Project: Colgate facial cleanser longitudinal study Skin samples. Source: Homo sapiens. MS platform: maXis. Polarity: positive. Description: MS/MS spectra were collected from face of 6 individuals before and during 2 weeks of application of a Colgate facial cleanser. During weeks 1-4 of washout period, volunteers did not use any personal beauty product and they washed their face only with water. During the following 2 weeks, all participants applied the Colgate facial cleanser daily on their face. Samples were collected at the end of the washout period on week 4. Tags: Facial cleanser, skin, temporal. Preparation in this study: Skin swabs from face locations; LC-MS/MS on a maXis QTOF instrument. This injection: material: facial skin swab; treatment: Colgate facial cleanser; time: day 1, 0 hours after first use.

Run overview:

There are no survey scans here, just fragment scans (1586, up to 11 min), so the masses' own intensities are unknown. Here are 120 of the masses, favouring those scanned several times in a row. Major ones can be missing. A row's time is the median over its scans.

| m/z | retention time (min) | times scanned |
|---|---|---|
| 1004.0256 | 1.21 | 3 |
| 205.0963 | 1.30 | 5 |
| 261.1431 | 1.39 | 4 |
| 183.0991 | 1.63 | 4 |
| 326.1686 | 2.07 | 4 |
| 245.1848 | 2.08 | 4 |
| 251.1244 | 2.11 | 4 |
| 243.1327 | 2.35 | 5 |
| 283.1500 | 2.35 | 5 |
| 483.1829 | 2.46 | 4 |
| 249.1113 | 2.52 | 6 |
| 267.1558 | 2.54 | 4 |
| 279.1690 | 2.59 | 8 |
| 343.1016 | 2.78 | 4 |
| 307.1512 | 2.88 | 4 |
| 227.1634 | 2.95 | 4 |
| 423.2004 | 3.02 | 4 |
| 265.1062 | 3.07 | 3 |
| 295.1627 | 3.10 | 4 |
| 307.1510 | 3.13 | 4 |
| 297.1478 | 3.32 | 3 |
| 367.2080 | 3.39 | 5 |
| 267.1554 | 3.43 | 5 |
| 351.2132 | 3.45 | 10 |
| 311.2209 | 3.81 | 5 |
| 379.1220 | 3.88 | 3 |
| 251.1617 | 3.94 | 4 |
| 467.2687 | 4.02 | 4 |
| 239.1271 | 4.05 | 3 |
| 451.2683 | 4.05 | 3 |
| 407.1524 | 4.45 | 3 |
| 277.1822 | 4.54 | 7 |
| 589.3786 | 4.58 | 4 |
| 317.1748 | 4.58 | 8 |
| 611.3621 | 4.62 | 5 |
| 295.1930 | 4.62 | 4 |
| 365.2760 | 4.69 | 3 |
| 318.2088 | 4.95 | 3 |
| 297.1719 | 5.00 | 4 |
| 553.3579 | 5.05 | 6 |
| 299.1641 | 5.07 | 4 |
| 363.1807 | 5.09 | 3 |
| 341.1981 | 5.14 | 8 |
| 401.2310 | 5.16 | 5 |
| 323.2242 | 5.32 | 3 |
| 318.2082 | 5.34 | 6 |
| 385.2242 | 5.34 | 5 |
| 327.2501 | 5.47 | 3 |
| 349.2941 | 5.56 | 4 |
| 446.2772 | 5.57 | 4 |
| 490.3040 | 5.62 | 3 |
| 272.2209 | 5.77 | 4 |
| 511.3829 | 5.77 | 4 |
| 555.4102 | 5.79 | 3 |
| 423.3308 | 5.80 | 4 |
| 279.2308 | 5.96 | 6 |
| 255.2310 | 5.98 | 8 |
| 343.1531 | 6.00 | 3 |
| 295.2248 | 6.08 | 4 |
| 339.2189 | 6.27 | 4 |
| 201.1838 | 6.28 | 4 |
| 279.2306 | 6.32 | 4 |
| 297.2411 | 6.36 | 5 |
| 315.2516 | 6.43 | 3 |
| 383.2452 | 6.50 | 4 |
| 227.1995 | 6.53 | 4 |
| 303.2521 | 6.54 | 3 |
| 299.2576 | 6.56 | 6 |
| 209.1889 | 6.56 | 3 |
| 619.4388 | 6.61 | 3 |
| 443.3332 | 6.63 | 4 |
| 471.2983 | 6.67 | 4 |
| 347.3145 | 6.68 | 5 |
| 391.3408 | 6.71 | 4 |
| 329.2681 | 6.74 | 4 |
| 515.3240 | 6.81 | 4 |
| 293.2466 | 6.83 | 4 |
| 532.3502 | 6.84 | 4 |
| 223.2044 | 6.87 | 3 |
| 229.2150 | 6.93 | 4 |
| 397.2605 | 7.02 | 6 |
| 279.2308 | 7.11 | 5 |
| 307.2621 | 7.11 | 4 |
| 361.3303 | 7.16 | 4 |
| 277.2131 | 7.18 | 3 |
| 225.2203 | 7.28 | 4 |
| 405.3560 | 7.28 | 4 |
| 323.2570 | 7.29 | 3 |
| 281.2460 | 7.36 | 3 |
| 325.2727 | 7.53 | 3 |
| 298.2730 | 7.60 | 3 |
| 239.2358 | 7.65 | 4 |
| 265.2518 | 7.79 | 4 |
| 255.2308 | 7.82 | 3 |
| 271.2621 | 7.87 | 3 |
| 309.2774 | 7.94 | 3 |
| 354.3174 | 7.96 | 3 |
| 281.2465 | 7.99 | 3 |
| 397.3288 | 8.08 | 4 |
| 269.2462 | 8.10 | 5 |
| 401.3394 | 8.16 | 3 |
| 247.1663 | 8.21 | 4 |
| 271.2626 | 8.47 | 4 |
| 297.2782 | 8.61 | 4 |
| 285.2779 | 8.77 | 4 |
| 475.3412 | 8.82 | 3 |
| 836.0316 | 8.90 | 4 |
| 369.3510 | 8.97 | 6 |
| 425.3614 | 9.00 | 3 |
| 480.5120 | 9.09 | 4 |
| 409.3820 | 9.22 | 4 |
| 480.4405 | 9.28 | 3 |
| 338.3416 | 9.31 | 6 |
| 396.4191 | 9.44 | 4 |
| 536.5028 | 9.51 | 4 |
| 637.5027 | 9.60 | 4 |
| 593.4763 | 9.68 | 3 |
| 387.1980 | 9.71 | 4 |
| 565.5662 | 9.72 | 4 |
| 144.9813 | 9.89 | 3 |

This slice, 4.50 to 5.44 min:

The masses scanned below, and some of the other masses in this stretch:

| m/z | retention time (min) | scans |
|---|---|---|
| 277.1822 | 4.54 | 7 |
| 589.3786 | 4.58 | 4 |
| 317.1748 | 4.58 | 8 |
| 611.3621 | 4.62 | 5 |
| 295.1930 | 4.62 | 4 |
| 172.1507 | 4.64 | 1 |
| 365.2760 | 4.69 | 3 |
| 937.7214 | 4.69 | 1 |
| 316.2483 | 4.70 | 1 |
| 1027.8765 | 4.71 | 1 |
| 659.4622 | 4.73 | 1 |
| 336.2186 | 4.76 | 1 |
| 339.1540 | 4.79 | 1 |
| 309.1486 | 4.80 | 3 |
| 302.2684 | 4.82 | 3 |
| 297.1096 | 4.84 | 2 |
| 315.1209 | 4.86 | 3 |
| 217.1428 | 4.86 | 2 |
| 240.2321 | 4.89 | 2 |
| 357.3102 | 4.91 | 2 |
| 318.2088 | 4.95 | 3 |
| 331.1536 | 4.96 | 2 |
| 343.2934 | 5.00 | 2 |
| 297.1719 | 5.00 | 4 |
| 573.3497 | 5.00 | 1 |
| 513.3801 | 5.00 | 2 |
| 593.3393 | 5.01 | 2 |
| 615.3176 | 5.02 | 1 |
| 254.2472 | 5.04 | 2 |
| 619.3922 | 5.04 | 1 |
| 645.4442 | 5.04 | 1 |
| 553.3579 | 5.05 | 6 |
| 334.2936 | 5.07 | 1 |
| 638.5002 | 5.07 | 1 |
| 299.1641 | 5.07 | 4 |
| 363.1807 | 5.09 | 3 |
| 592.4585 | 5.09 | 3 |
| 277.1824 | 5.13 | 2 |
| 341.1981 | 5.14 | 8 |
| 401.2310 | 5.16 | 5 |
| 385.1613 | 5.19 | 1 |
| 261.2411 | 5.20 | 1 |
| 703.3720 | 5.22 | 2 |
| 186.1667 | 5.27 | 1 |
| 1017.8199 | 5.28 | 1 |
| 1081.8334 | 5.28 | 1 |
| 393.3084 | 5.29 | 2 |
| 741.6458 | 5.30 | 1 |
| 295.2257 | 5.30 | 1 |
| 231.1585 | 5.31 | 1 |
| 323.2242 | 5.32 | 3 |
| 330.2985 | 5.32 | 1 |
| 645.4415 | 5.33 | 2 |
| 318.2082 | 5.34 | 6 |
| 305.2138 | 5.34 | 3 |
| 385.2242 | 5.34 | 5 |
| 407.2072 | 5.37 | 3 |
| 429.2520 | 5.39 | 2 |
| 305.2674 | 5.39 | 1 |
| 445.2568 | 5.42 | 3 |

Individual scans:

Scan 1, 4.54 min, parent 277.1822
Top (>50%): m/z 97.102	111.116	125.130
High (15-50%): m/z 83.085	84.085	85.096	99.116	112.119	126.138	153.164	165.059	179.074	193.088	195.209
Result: Likely formula C14H28O3S ([M+H]+, ion C14H29O3S+). A better scan would help confirm this. (p = 0.74).
Assigned peaks: m/z 83.085 C6H11+; m/z 97.102 C7H13+; m/z 99.116 C7H15+; m/z 111.116 C8H15+; m/z 153.164 C11H21+; m/z 165.059 C6H13O3S+; m/z 179.074 C7H15O3S+ loss of C7H14; m/z 193.088 C8H17O3S+ loss of C6H12
Ranked candidates: sodium-tetradecyl-sulfate, CCCCC(CC)CCC(CC(C)C)OS(=O)(=O)O as [M+H-H2O]+ 0.17; 4,4-bis(2-methylpropyl)cyclohexane-1-sulfonic acid, CC(C)CC1(CC(C)C)CCC(S(=O)(=O)O)CC1 as [M+H]+ 0.04; not listed 0.79

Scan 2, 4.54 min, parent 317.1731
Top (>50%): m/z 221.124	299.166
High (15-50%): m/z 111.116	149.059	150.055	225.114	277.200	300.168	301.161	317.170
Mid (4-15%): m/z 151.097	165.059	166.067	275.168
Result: Best ion formula, uncertain: C19H25O4+. Much of the strong signal is not assigned to this ion.

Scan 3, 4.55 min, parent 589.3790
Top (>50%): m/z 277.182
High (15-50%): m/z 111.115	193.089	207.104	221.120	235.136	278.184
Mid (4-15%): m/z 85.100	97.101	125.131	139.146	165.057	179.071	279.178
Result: Ion formula C28H61O8S2+; adduct and structure open. (p = 0.96).
Assigned peaks: m/z 85.100 C6H13+; m/z 97.101 C7H13+; m/z 125.131 C9H17+; m/z 165.057 C6H13O3S+; m/z 179.071 C10H11O3+; m/z 193.089 C8H17O3S+; m/z 207.104 C9H19O3S+; m/z 221.120 C10H21O3S+; m/z 235.136 C11H23O3S+; m/z 277.182 C14H29O3S+

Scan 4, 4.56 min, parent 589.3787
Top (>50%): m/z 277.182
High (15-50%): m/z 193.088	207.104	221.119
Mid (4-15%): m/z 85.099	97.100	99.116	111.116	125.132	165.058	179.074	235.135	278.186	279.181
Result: Ion formula C28H61O8S2+; adduct and structure open. (p = 0.96).
Assigned peaks: m/z 97.100 C7H13+; m/z 99.116 C7H15+; m/z 111.116 C8H15+; m/z 125.132 C9H17+; m/z 165.058 C6H13O3S+; m/z 179.074 C7H15O3S+; m/z 193.088 C8H17O3S+; m/z 207.104 C9H19O3S+; m/z 221.119 C10H21O3S+; m/z 235.135 C11H23O3S+; m/z 277.182 C14H29O3S+

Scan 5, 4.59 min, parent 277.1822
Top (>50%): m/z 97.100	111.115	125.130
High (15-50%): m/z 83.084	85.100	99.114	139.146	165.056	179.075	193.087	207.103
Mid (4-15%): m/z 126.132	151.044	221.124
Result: Best ion formula, uncertain: C14H29O3S+. A better scan would help confirm this.

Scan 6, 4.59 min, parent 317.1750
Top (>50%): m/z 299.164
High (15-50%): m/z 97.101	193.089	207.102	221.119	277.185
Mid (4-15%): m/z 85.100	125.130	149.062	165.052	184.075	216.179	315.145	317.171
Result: Likely formula C14H30O4S ([M+Na]+, ion C14H30NaO4S+). Another ion of the same compound would help confirm this. (p = 0.75).
Assigned peaks: m/z 85.100 C6H13+; m/z 97.101 C7H13+; m/z 149.062 C6H13O2S+; m/z 193.089 C8H17O3S+; m/z 221.119 C10H21O3S+ loss of C4H9NaO; m/z 299.164 C14H28NaO3S+ loss of H2O

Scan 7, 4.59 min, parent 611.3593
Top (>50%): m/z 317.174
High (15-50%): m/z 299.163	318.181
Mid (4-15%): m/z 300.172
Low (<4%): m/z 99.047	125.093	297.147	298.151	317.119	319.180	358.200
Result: Appears at about the same time as scan 6, and together they fit one molecule, C14H30O4S, as [M+Na]+ there and [2M+Na]+ here. So this ion is probably C28H60NaO8S2+.

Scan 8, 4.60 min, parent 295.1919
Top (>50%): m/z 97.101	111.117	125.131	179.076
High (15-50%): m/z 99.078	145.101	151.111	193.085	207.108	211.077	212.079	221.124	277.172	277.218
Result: Appears at about the same time as scan 6, and together they fit one molecule, C14H30O4S, as [M+Na]+ there and [M+H]+ here. The ion is then C14H31O4S+.

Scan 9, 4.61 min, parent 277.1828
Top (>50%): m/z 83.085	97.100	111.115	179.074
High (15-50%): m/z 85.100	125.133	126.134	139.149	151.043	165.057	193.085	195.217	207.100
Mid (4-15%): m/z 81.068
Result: Best ion formula, uncertain: C14H29O3S+. (p = 0.85).
Assigned peaks: m/z 83.085 C6H11+; m/z 85.100 C6H13+; m/z 97.100 C7H13+; m/z 111.115 C8H15+; m/z 125.133 C9H17+; m/z 151.043 C5H11O3S+; m/z 165.057 C6H13O3S+; m/z 179.074 C7H15O3S+ loss of C7H14

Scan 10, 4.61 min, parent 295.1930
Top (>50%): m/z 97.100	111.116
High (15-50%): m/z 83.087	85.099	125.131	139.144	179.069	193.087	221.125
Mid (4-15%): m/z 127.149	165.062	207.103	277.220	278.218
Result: Appears at about the same time as scan 6, and the two masses fit one molecule, C14H30O4S, as [M+Na]+ there and [M+H]+ here. That would make the ion C14H31O4S+.
Assigned peaks: m/z 97.100 C7H13+; m/z 111.116 C8H15+; m/z 125.131 C9H17+; m/z 127.149 C9H19+; m/z 193.087 C8H17O3S+; m/z 207.103 C9H19O3S+ loss of C5H12O
Ranked candidates for C14H30O4S [M+H]+: sodium-tetradecyl-sulfate, CCCCC(CC)CCC(CC(C)C)OS(=O)(=O)O 0.09; 6-hydroxytetradecane-4-sulfonic acid, CCCCCCCCC(O)CC(CCC)S(=O)(=O)O 0.04; not listed 0.87

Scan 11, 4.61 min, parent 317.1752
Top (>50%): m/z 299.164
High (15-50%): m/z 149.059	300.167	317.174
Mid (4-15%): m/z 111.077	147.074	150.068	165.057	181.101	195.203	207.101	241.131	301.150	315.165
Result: Ion formula C19H25O4+; adduct and structure open. A better scan would help confirm this. (p = 0.91).
Assigned peaks: m/z 149.059 C9H9O2+; m/z 181.101 C14H13+; m/z 207.101 C12H15O3+; m/z 299.164 C19H23O3+ loss of H2O; m/z 317.174 C19H25O4+ (precursor)

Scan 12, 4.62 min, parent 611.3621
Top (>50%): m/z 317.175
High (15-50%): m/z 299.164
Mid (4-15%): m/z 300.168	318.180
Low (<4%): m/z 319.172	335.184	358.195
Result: Elutes with scan 6, and the two masses fit one molecule, C14H30O4S, as [M+Na]+ there and [2M+Na]+ here. The ion is then C28H60NaO8S2+.

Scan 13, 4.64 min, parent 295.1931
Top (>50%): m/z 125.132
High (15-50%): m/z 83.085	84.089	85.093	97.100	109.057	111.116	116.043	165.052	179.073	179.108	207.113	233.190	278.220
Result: Comes out with scan 6, and the two masses fit one molecule, C14H30O4S, as [M+Na]+ there and [M+H]+ here. The ion is then C14H31O4S+.
Assigned peaks: m/z 83.085 C6H11+; m/z 97.100 C7H13+; m/z 111.116 C8H15+; m/z 125.132 C9H17+; m/z 179.073 C7H15O3S+
Ranked candidates for C14H30O4S [M+H]+: sodium-tetradecyl-sulfate, CCCCC(CC)CCC(CC(C)C)OS(=O)(=O)O 0.17; 10-hydroxytetradecane-7-sulfonic acid, CCCCCCC(CCC(O)CCCC)S(=O)(=O)O 0.07; 10-hydroxytetradecane-6-sulfonic acid, CCCCCC(CCCC(O)CCCC)S(=O)(=O)O 0.05; 14-hydroxytetradecane-6-sulfonic acid, CCCCCC(CCCCCCCCO)S(=O)(=O)O 0.05; 5-hydroxytetradecane-7-sulfonic acid, CCCCCCCC(CC(O)CCCC)S(=O)(=O)O 0.04; not listed 0.62

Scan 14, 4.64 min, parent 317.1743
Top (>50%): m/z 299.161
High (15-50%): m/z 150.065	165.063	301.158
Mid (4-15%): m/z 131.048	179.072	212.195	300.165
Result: Ion formula C19H25O4+; adduct and structure open. A better scan would help confirm this.

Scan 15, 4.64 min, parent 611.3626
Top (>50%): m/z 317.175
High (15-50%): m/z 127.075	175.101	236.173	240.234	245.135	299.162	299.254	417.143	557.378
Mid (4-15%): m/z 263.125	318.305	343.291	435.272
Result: Elutes with scan 6, and together they fit one molecule, C14H30O4S, as [M+Na]+ there and [2M+Na]+ here. Going by this scan only: Ion formula C29H55O13+; adduct and structure open. A better scan would help confirm this.

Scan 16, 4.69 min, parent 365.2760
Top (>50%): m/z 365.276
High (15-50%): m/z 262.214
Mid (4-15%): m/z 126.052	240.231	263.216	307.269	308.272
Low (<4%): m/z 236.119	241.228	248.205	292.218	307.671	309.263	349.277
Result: [M+Na]+ of C19H38N2O3; probably Lauramidopropyl betaine, CCCCCCCCCCCC(=O)NCCC[N+](C)(C)CC(=O)[O-] or a near isomer. (p = 0.89). Class: Carboxylic acids and derivatives.
Assigned peaks: m/z 126.052 C4H9NNaO2+; m/z 240.231 C15H30NO+; m/z 241.228 C14H29N2O+; m/z 307.269 C17H36N2NaO+ loss of C2H2O2; m/z 365.276 C19H38N2NaO3+ (precursor)

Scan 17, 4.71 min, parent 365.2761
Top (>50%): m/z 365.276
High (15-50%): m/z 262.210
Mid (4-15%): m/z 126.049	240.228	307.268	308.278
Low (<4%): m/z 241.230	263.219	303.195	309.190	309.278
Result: Best ion formula, uncertain: C19H38N2NaO3+. A better scan would help confirm this.

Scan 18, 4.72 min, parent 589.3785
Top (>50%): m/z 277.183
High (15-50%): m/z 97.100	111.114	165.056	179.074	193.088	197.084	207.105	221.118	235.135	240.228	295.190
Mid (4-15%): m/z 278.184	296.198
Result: Ion formula C28H61O8S2+; adduct and structure open. (p = 0.96).
Assigned peaks: m/z 97.100 C7H13+; m/z 165.056 C6H13O3S+; m/z 179.074 C7H15O3S+; m/z 193.088 C8H17O3S+; m/z 197.084 C7H17O4S+; m/z 207.105 C9H19O3S+; m/z 221.118 C13H17O3+; m/z 235.135 C11H23O3S+; m/z 277.183 C14H29O3S+; m/z 295.190 C17H27O4+

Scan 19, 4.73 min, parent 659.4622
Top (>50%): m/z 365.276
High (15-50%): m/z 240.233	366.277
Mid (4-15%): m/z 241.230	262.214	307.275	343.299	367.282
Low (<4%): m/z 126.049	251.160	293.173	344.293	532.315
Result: Tentative formulas, best first: C38H63N2O7+, score 0.08.

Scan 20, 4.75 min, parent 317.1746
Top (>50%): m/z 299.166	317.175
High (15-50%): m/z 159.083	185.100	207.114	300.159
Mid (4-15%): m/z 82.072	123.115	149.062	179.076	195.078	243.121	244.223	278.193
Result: Best ion formula, uncertain: C19H25O4+. A better scan would help confirm this.

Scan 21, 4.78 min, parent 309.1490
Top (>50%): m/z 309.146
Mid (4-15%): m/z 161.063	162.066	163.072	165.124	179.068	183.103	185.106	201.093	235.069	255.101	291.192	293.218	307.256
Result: Best ion formula, uncertain: C20H21O3+. A better scan would help confirm this.

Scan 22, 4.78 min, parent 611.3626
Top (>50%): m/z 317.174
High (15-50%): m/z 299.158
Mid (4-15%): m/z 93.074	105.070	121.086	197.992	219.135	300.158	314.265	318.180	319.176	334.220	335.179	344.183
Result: Elutes with scan 6, and together they fit one molecule, C14H30O4S, as [M+Na]+ there and [2M+Na]+ here. Going by this scan only: Ion formula C29H55O13+; adduct and structure open. A better scan would help confirm this. (p = 0.93).
Assigned peaks: m/z 105.070 C8H9+; m/z 121.086 C5H13O3+; m/z 317.174 C19H25O4+; m/z 319.176 C15H27O7+; m/z 335.179 C26H23+

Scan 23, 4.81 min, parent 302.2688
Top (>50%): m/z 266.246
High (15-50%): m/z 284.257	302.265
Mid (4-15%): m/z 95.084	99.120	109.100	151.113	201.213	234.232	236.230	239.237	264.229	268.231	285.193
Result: Best ion formula, uncertain: C17H36NO3+. (p = 0.81).
Assigned peaks: m/z 95.084 C7H11+; m/z 109.100 C8H13+; m/z 151.113 C10H15O+; m/z 239.237 C16H31O+ loss of CH5NO2; m/z 266.246 C17H32NO+ loss of 2 H2O; m/z 284.257 C17H34NO2+ loss of H2O
Ranked candidates for C17H35NO3 [M+H]+: 2-dodecyl-5-(hydroxymethyl)pyrrolidine-3,4-diol, CCCCCCCCCCCCC1NC(CO)C(O)C1O 0.11; 2-(hydroxymethyl)-6-undecylpiperidine-3,4-diol, CCCCCCCCCCCC1CC(O)C(O)C(CO)N1 0.06; 2-(1-hydroxytridecyl)pyrrolidine-3,4-diol, CCCCCCCCCCCCC(O)C1NCC(O)C1O 0.05; not listed 0.78

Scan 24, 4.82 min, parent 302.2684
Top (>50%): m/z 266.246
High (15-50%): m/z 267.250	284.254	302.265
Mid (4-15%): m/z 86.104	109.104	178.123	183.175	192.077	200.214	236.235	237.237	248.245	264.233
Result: Best ion formula, uncertain: C17H36NO3+. A better scan would help confirm this. (p = 0.89).
Assigned peaks: m/z 183.175 C12H23O+; m/z 236.235 C16H30N+; m/z 266.246 C17H32NO+ loss of 2 H2O; m/z 302.265 C17H36NO3+ (precursor)

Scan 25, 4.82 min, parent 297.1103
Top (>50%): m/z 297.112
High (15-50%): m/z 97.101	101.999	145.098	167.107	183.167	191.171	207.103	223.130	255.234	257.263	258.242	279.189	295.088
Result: Best ion formula, uncertain: C18H17O4+. Another ion of the same compound would help confirm this. Much of the strong signal is not assigned to this ion.

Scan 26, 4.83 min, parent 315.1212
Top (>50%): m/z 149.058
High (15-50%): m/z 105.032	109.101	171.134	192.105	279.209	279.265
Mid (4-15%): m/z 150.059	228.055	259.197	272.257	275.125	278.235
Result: Best ion formula, uncertain: C18H19O5+. Much of the strong signal is not assigned to this ion.

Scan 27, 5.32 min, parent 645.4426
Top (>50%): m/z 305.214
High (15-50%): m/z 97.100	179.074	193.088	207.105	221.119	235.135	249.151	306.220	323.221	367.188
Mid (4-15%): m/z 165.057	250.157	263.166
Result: Ion formula C32H69O8S2+; adduct and structure open. (p = 0.95).
Assigned peaks: m/z 97.100 C7H13+; m/z 165.057 C6H13O3S+; m/z 179.074 C7H15O3S+; m/z 193.088 C8H17O3S+; m/z 207.105 C9H19O3S+; m/z 221.119 C10H21O3S+; m/z 235.135 C11H23O3S+; m/z 249.151 C12H25O3S+; m/z 305.214 C16H33O3S+; m/z 323.221 C19H31O4+

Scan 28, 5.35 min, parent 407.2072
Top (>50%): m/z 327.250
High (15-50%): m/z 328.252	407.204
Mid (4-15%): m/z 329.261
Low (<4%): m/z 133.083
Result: Likely formula C17H36O7S ([M+Na]+, ion C17H36NaO7S+). (p = 0.94). Class: Organic sulfuric acids and derivatives.
Assigned peaks: m/z 327.250 C17H36NaO4+ loss of SO3; m/z 407.204 C17H36NaO7S+ (precursor)
Ranked candidates for C17H36O7S [M+Na]+: 2-[2-(2-undecoxyethoxy)ethoxy]ethyl hydrogen sulfate, CCCCCCCCCCCOCCOCCOCCOS(=O)(=O)O 0.46; not listed 0.54

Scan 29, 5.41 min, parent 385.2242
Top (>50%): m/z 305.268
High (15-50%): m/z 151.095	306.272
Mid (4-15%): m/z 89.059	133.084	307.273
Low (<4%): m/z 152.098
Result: Appears at about the same time as scan 28, and together they fit one molecule, C17H36O7S, as [M+Na]+ there and [M+H]+ here. Tentatively 2-[2-(2-undecoxyethoxy)ethoxy]ethyl hydrogen sulfate, CCCCCCCCCCCOCCOCCOCCOS(=O)(=O)O or a related isomer (C17H36O7S, [M+H]+). (p = 0.62). Class: Organic sulfuric acids and derivatives.
Assigned peaks: m/z 89.059 C4H9O2+; m/z 151.095 C6H15O4+; m/z 305.268 C17H37O4+ loss of SO3

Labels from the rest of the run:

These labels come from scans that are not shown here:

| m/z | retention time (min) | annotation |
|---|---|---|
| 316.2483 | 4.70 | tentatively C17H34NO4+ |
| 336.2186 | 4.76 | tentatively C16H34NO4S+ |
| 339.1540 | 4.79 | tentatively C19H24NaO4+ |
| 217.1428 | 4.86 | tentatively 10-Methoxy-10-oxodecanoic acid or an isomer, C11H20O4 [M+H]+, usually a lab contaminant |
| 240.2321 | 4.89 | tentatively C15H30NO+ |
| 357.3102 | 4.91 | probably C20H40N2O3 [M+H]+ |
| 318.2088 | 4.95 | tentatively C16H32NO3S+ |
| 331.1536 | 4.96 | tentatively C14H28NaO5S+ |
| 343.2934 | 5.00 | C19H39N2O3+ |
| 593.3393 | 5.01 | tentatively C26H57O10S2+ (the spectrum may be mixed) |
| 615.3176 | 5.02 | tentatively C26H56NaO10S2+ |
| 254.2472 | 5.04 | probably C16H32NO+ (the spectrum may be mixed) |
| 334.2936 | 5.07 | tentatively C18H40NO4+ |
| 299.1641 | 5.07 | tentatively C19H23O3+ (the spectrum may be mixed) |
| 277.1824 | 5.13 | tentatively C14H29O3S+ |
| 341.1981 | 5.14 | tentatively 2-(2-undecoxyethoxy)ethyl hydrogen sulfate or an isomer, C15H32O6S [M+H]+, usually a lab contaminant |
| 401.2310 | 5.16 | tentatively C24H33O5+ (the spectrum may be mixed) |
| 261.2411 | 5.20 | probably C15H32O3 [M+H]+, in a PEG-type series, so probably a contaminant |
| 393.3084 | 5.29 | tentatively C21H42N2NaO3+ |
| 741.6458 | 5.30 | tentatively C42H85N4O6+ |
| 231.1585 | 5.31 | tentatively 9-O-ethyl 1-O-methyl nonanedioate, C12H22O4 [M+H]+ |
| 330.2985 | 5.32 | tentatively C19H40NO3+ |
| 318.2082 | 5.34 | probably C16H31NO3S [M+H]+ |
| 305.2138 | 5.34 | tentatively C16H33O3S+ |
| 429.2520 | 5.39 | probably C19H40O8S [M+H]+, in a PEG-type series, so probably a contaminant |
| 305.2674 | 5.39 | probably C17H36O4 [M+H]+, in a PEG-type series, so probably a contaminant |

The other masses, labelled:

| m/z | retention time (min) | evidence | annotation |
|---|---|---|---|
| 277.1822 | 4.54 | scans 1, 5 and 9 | probably C14H28O3S [M+H]+ |
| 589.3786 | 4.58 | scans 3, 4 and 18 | C28H61O8S2+ |
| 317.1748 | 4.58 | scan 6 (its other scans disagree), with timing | probably [M+Na]+ of the molecule that gives 295.1930 (C14H30O4S) |
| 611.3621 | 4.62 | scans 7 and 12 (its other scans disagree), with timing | probably [2M+Na]+ of the molecule that gives 295.1930 (C14H30O4S) |
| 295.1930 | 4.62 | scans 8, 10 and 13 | probably C14H30O4S [M+H]+ |
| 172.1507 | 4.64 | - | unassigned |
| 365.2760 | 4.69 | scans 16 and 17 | likely Lauramidopropyl betaine or an isomer, C19H38N2O3 [M+Na]+, usually a lab contaminant |
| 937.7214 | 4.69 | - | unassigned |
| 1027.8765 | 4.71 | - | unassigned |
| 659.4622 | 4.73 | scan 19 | unassigned |
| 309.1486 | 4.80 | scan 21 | tentatively C20H21O3+ |
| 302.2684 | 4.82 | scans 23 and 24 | tentatively C17H36NO3+ |
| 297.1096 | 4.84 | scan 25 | tentatively C18H17O4+ (the spectrum may be mixed) |
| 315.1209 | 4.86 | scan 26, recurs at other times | tentatively C18H19O5+ (the spectrum may be mixed) (perhaps background, or a peak's tail) |
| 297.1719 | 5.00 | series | likely a PEG-type polymer or detergent, one of a series with steps of C2H4O |
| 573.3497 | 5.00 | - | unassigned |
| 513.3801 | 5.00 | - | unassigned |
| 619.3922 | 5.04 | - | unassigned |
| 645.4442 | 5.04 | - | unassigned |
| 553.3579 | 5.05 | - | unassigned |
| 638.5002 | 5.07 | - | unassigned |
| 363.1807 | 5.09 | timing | probably [M+Na]+ of the molecule that gives 341.1981 (tentatively 2-(2-undecoxyethoxy)ethyl hydrogen sulfate or an isomer), usually a lab contaminant |
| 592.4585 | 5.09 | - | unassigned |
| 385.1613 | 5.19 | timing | probably [M+2Na-H]+ of the molecule that gives 341.1981 (tentatively 2-(2-undecoxyethoxy)ethyl hydrogen sulfate or an isomer), usually a lab contaminant |
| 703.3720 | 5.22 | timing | probably [2M+Na]+ of the molecule that gives 341.1981 (tentatively 2-(2-undecoxyethoxy)ethyl hydrogen sulfate or an isomer), usually a lab contaminant |
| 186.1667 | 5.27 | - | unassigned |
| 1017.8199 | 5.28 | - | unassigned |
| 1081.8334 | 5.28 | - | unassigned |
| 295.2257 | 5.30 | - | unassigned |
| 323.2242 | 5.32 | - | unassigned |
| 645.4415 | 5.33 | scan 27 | C32H69O8S2+ |
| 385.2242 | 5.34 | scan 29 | tentatively 2-[2-(2-undecoxyethoxy)ethoxy]ethyl hydrogen sulfate or an isomer, C17H36O7S [M+H]+, usually a lab contaminant |
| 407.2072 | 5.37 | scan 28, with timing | probably [M+Na]+ of the molecule that gives 385.2242 (C17H36O7S), usually a lab contaminant |
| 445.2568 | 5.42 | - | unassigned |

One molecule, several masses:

- At 4.62 min, 3 masses probably come from one molecule, C14H30O4S: 295.1930 [M+H]+, 317.1748 [M+Na]+ and 611.3621 [2M+Na]+.
- At 5.14 min, 4 masses probably come from one molecule, tentatively 2-(2-undecoxyethoxy)ethyl hydrogen sulfate or an isomer (C15H32O6S), usually a lab contaminant: 341.1981 [M+H]+, 363.1807 [M+Na]+, 385.1613 [M+2Na-H]+ and 703.3720 [2M+Na]+.
- At 5.34 min, 2 masses probably come from one molecule, tentatively 2-[2-(2-undecoxyethoxy)ethoxy]ethyl hydrogen sulfate or an isomer (C17H36O7S), usually a lab contaminant: 385.2242 [M+H]+ and 407.2072 [M+Na]+.